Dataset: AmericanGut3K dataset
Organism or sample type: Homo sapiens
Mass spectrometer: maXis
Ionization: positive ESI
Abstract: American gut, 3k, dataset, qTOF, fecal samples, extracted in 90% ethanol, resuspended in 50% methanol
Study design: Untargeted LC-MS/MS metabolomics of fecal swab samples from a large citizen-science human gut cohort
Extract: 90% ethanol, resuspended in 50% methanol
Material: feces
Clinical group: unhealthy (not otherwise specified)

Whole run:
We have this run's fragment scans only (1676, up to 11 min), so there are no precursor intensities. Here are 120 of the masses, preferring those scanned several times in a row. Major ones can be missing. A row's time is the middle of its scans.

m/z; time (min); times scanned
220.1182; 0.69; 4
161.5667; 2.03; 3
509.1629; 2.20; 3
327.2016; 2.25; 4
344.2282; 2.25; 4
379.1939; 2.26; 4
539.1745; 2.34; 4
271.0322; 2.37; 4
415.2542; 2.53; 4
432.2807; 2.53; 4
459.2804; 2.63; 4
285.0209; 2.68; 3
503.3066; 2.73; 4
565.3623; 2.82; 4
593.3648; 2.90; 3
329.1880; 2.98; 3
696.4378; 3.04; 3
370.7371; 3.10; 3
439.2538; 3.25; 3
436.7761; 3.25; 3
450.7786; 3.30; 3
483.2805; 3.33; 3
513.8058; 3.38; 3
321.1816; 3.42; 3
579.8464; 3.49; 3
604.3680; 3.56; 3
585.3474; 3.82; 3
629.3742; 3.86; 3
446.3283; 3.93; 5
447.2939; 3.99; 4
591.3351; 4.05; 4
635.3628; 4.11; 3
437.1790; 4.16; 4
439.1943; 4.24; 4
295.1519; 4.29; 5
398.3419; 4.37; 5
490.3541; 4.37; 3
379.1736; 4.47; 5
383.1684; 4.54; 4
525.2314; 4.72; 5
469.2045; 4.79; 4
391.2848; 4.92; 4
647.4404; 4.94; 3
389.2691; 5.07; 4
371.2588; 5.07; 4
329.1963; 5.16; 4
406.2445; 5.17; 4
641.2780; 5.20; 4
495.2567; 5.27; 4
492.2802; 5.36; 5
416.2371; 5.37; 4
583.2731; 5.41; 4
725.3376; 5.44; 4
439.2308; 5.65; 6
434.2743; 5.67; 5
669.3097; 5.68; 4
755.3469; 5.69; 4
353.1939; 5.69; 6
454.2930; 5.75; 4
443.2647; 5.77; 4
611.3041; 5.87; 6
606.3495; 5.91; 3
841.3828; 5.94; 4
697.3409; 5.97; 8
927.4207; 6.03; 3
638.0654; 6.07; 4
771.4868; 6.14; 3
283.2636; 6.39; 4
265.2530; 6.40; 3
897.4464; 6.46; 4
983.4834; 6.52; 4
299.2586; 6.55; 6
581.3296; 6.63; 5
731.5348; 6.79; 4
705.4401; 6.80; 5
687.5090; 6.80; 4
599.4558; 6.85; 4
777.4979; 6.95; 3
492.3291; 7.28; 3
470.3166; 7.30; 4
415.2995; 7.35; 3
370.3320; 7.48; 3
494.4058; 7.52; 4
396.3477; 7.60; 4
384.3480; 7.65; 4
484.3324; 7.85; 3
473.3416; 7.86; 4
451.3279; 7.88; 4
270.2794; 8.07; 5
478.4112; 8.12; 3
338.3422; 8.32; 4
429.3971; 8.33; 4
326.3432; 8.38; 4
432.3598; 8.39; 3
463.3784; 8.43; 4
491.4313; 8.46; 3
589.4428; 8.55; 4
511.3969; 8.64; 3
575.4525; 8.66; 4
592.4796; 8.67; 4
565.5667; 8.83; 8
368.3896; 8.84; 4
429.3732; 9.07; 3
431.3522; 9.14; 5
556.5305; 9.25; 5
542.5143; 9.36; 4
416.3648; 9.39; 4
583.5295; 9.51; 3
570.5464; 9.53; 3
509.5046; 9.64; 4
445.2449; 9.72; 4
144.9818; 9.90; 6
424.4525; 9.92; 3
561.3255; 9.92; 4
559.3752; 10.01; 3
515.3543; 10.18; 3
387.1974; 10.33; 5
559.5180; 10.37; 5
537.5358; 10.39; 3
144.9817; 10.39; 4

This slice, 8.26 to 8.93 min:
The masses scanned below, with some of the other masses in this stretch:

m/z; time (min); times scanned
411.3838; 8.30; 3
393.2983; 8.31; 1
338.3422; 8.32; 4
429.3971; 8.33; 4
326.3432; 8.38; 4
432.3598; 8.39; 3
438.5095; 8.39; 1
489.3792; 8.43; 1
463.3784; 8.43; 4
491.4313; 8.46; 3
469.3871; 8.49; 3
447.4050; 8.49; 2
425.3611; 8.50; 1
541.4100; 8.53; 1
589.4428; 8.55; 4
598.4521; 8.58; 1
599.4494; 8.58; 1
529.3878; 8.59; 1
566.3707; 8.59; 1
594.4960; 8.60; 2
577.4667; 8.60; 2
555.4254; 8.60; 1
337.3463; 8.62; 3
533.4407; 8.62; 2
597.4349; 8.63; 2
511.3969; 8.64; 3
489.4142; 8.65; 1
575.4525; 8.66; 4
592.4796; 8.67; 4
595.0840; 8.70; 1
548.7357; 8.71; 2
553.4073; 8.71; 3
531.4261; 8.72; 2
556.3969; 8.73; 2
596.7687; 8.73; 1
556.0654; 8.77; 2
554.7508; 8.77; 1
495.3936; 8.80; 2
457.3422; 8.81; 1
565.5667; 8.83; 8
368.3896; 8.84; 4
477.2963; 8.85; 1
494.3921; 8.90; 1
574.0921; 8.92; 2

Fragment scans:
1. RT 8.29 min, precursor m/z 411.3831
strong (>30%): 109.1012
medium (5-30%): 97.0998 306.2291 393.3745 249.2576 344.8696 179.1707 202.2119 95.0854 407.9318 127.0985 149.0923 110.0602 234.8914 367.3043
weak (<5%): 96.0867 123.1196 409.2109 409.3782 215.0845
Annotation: Tentative composition C26H51O3+. Confidence 0.87.
Annotated peaks: 249.2576 C18H33+; 109.1012 C8H13+; 95.0854 C7H11+
Structure candidates for C26H50O3 [M+H]+, most likely first: octyl (Z,12R)-12-hydroxyoctadec-9-enoate, CCCCCCCCOC(=O)CCCCCCCC=CCC(O)CCCCCC 0.05; 4-hydroxy-oxacycloheptacosan-2-one, O=C1CC(O)CCCCCCCCCCCCCCCCCCCCCCCO1 0.04; 3-oxohexacosanoic acid, CCCCCCCCCCCCCCCCCCCCCCCC(=O)CC(=O)O 0.04; not listed 0.87

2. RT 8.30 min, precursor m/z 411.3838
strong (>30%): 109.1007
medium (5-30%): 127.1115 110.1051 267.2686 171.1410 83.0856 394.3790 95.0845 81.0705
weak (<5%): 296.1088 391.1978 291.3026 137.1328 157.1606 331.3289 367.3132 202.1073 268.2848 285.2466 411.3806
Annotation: The ion is C26H51O3+. A better scan would help confirm this. Confidence 0.93.
Annotated peaks: 411.3806 C26H51O3+ precursor; 267.2686 C18H35O+; 127.1115 C8H15O+; 109.1007 C8H13+; 83.0856 C6H11+; 81.0705 C6H9+

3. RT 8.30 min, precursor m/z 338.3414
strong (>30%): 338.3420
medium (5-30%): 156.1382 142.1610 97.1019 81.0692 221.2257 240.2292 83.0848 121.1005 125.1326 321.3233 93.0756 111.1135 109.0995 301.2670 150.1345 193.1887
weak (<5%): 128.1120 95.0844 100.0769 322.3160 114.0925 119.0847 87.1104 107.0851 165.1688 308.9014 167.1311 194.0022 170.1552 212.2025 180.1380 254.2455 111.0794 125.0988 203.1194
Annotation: Tentative composition C22H44NO+.

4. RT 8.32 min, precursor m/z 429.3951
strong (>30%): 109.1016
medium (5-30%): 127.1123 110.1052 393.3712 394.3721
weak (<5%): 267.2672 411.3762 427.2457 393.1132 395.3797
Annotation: Tentative composition C26H53O4+. A better scan would help confirm this. Confidence 0.90.
Annotated peaks: 127.1123 C8H15O+; 109.1016 C8H13+

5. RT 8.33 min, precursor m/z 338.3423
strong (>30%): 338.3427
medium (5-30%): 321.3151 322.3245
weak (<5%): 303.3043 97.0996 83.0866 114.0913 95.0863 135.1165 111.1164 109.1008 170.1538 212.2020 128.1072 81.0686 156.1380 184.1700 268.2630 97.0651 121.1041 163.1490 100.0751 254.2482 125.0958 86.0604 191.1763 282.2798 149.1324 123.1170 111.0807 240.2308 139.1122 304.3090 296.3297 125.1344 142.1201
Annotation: Tentatively the lipid FA 22:1 amide (C22H43NO, [M+H]+). Confidence 0.50.
Annotated peaks: 338.3427 C22H44NO+ precursor; 321.3151 C22H41O+ loss of NH3; 303.3043 C22H39+ loss of H2O + NH3; 282.2798 C18H36NO+ loss of C4H8; 268.2630 C17H34NO+ loss of C5H10; 254.2482 C16H32NO+ loss of C6H12; 184.1700 C11H22NO+; 170.1538 C10H20NO+; 163.1490 C12H19+; 156.1380 C9H18NO+; 149.1324 C11H17+; 139.1122 C9H15O+; 135.1165 C10H15+; 128.1072 C7H14NO+; 125.0958 C8H13O+; 123.1170 C9H15+; 114.0913 C6H12NO+; 111.1164 C8H15+; 111.0807 C7H11O+; 109.1008 C8H13+; 100.0751 C5H10NO+; 97.0651 C6H9O+; 95.0863 C7H11+; 86.0604 C4H8NO+

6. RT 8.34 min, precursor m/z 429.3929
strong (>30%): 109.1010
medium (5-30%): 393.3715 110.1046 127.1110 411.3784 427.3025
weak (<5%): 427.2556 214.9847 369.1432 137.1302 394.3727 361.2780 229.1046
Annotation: Tentative composition C26H53O4+. A better scan would help confirm this. Confidence 0.81.
Annotated peaks: 393.3715 C26H49O2+ loss of 2 H2O; 127.1110 C8H15O+; 109.1010 C8H13+

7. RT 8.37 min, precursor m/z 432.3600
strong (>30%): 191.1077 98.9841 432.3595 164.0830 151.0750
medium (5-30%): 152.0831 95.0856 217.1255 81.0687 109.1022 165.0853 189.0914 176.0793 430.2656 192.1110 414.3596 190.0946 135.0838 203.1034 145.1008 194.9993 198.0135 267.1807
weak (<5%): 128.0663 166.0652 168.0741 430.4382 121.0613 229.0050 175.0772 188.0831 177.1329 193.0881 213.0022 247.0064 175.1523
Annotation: Fragments with one fitting formula: 145.1008 C11H13+, 95.0856 C7H11+. Formula: undetermined. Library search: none.

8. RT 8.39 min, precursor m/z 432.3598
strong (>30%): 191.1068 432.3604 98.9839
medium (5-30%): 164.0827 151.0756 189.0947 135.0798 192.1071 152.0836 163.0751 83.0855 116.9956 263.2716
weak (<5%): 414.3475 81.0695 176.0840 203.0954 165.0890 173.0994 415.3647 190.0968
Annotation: Fragments with one fitting formula: 151.0756 C9H11O2+, 83.0855 C6H11+. Formula: undetermined. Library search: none.

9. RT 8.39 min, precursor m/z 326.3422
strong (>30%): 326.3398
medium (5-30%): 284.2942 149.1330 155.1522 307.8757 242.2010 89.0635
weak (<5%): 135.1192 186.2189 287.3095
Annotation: Mass differences fit C3H6 to 284.2942. Formula: undetermined. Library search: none.

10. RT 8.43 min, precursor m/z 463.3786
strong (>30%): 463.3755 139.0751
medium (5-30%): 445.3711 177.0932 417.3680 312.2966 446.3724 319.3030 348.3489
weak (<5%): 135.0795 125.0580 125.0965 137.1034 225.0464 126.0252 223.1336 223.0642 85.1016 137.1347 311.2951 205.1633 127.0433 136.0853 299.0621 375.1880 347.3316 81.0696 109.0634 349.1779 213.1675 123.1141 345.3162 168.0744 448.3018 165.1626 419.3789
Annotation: Fragments with one fitting formula: 125.0965 C8H13O+, 85.1016 C6H13+, 81.0696 C6H9+. Formula: undetermined. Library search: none.

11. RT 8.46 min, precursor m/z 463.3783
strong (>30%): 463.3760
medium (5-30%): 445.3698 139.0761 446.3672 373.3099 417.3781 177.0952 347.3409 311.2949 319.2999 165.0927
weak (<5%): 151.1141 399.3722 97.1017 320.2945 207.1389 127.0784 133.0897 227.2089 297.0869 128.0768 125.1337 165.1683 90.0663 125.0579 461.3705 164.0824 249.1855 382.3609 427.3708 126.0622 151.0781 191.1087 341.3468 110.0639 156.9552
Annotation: The ion is C29H51O4+.

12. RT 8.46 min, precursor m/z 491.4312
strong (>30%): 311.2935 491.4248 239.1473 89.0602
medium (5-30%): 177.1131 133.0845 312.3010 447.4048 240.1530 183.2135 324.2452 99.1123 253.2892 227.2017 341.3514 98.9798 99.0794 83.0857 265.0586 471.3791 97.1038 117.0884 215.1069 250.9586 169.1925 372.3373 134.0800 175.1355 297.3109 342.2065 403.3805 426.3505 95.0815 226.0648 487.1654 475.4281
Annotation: Fragments with one fitting formula: 89.0602 C4H9O2+, 83.0857 C6H11+. Often a marker: 89.0602 (polyethylene glycol unit); isomers are possible. Formula: undetermined. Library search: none.

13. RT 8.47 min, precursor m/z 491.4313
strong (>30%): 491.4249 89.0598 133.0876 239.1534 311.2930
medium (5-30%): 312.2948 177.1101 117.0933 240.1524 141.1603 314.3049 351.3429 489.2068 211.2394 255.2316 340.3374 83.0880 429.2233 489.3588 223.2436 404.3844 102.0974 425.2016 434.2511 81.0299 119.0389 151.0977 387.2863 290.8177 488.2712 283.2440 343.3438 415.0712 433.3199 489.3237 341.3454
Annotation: Fragments with one fitting formula: 151.0977 C7H11N4+, 89.0598 C4H9O2+. Often a marker: 89.0598 (polyethylene glycol unit); isomers are possible. Formula: undetermined. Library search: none.

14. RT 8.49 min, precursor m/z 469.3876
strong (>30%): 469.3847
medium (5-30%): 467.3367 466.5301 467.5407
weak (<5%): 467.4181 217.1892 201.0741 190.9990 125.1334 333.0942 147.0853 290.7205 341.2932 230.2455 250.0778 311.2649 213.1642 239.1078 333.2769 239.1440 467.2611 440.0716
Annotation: Tentative composition C26H54NaO5+. This ion alone may not settle the call.

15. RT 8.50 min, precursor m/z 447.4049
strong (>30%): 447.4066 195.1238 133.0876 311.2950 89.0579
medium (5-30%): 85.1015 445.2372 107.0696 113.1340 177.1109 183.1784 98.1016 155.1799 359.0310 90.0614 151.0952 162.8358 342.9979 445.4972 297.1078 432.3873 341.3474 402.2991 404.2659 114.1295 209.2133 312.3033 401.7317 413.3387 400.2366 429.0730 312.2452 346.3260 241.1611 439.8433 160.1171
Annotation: Tentative composition C26H55O5+. A better scan would help confirm this.

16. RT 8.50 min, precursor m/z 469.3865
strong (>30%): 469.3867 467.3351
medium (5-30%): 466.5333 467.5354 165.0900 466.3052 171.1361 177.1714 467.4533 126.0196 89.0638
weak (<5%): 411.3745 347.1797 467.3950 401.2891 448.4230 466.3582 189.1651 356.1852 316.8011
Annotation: Tentative composition C26H54NaO5+. This ion alone may not settle the call.

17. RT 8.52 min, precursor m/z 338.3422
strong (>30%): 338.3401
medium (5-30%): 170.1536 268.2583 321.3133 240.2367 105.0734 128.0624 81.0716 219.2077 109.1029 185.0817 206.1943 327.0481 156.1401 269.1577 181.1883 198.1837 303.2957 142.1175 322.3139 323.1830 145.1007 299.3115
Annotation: C22H44NO+; most likely C22H43NO as [M+H]+. No structure assigned.

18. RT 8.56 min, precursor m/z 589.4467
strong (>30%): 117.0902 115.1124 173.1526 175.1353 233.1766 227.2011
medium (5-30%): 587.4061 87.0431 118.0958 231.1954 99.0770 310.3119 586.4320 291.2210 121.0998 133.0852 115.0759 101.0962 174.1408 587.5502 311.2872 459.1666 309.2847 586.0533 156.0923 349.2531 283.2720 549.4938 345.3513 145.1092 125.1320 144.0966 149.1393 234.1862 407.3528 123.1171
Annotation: Tentative composition C36H61O6+. A better scan would help confirm this. Confidence 0.79.
Annotated peaks: 407.3528 C26H47O3+; 345.3513 C25H45+; 231.1954 C13H27O3+; 227.2011 C14H27O2+; 174.1408 C13H18+•; 125.1320 C9H17+; 123.1171 C9H15+; 117.0902 C6H13O2+; 115.1124 C7H15O+; 115.0759 C6H11O2+; 101.0962 C6H13O+; 87.0431 C4H7O2+

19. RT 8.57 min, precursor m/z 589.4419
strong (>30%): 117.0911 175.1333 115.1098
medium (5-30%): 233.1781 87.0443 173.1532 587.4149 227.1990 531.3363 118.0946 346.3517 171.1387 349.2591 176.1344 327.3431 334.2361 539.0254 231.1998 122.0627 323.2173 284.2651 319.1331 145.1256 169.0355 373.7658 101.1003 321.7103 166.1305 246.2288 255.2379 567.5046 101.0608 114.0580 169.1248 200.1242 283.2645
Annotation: Fragments with one fitting formula: 171.1387 C10H19O2+, 117.0911 C6H13O2+, 87.0443 C4H7O2+. Formula: undetermined. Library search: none.

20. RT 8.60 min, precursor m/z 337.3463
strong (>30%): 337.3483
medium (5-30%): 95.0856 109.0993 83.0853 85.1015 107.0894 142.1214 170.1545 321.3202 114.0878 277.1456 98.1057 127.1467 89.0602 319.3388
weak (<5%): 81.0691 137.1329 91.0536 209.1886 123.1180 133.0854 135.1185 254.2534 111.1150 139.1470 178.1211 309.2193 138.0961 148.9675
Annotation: Tentative composition C23H45O+.

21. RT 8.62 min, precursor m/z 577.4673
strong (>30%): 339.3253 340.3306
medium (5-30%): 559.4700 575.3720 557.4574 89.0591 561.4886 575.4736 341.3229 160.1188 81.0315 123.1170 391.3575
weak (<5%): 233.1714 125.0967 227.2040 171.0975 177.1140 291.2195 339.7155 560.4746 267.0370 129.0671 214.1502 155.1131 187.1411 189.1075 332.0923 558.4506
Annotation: Tentative composition C32H65O8+. Confidence 0.60.
Annotated peaks: 339.3253 C22H43O2+; 125.0967 C8H13O+; 123.1170 C9H15+
Structure candidates for C32H64O8 [M+H]+, most likely first: CCCCCCCCCCCCCCCCCC(=O)OCCCCOCCOCCOCCOCCOCCO 0.17; not listed 0.83

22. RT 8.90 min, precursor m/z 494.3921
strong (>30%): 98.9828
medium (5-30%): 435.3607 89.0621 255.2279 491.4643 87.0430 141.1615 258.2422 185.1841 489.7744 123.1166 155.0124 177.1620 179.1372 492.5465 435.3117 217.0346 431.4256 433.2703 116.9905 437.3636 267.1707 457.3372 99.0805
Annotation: Fragments with one fitting formula: 123.1166 C9H15+, 99.0805 C6H11O+. Formula: undetermined. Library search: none.

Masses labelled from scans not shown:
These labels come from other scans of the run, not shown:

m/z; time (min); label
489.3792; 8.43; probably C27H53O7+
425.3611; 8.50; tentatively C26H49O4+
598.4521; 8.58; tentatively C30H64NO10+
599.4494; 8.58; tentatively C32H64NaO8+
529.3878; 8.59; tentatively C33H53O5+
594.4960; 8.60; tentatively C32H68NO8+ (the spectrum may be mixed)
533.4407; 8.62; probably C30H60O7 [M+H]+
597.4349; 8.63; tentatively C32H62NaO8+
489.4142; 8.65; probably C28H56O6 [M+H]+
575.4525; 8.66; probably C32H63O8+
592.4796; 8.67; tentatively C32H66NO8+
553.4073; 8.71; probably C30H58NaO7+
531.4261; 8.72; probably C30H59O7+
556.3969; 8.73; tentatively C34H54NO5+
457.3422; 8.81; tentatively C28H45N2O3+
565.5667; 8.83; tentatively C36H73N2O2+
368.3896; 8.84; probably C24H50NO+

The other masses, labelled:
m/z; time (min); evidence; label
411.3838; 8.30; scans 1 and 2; tentatively C26H51O3+
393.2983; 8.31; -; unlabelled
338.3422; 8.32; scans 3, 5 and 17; tentatively FA 22:1 amide, C22H43NO [M+H]+, usually a lab contaminant
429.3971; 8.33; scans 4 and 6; tentatively C26H53O4+
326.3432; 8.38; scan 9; unlabelled
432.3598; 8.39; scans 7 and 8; unlabelled
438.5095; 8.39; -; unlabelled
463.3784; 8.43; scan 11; probably C29H51O4+
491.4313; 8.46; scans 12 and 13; unlabelled
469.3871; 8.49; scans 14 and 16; tentatively C26H54NaO5+
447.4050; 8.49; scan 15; tentatively C26H55O5+
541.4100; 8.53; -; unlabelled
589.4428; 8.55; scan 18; tentatively C36H61O6+
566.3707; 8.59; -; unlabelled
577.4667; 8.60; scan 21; tentatively C32H65O8+
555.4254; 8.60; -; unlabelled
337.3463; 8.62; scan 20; tentatively C23H45O+
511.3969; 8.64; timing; probably [M+Na]+ of the molecule that gives 489.4142 (C28H56O6)
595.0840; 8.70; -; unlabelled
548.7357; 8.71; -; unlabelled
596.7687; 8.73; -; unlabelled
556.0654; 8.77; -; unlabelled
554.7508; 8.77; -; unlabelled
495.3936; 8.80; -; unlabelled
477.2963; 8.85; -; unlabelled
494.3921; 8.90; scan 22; unlabelled
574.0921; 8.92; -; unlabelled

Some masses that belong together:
- At 8.65 min, 2 masses probably come from one molecule, C28H56O6: 489.4142 [M+H]+ and 511.3969 [M+Na]+.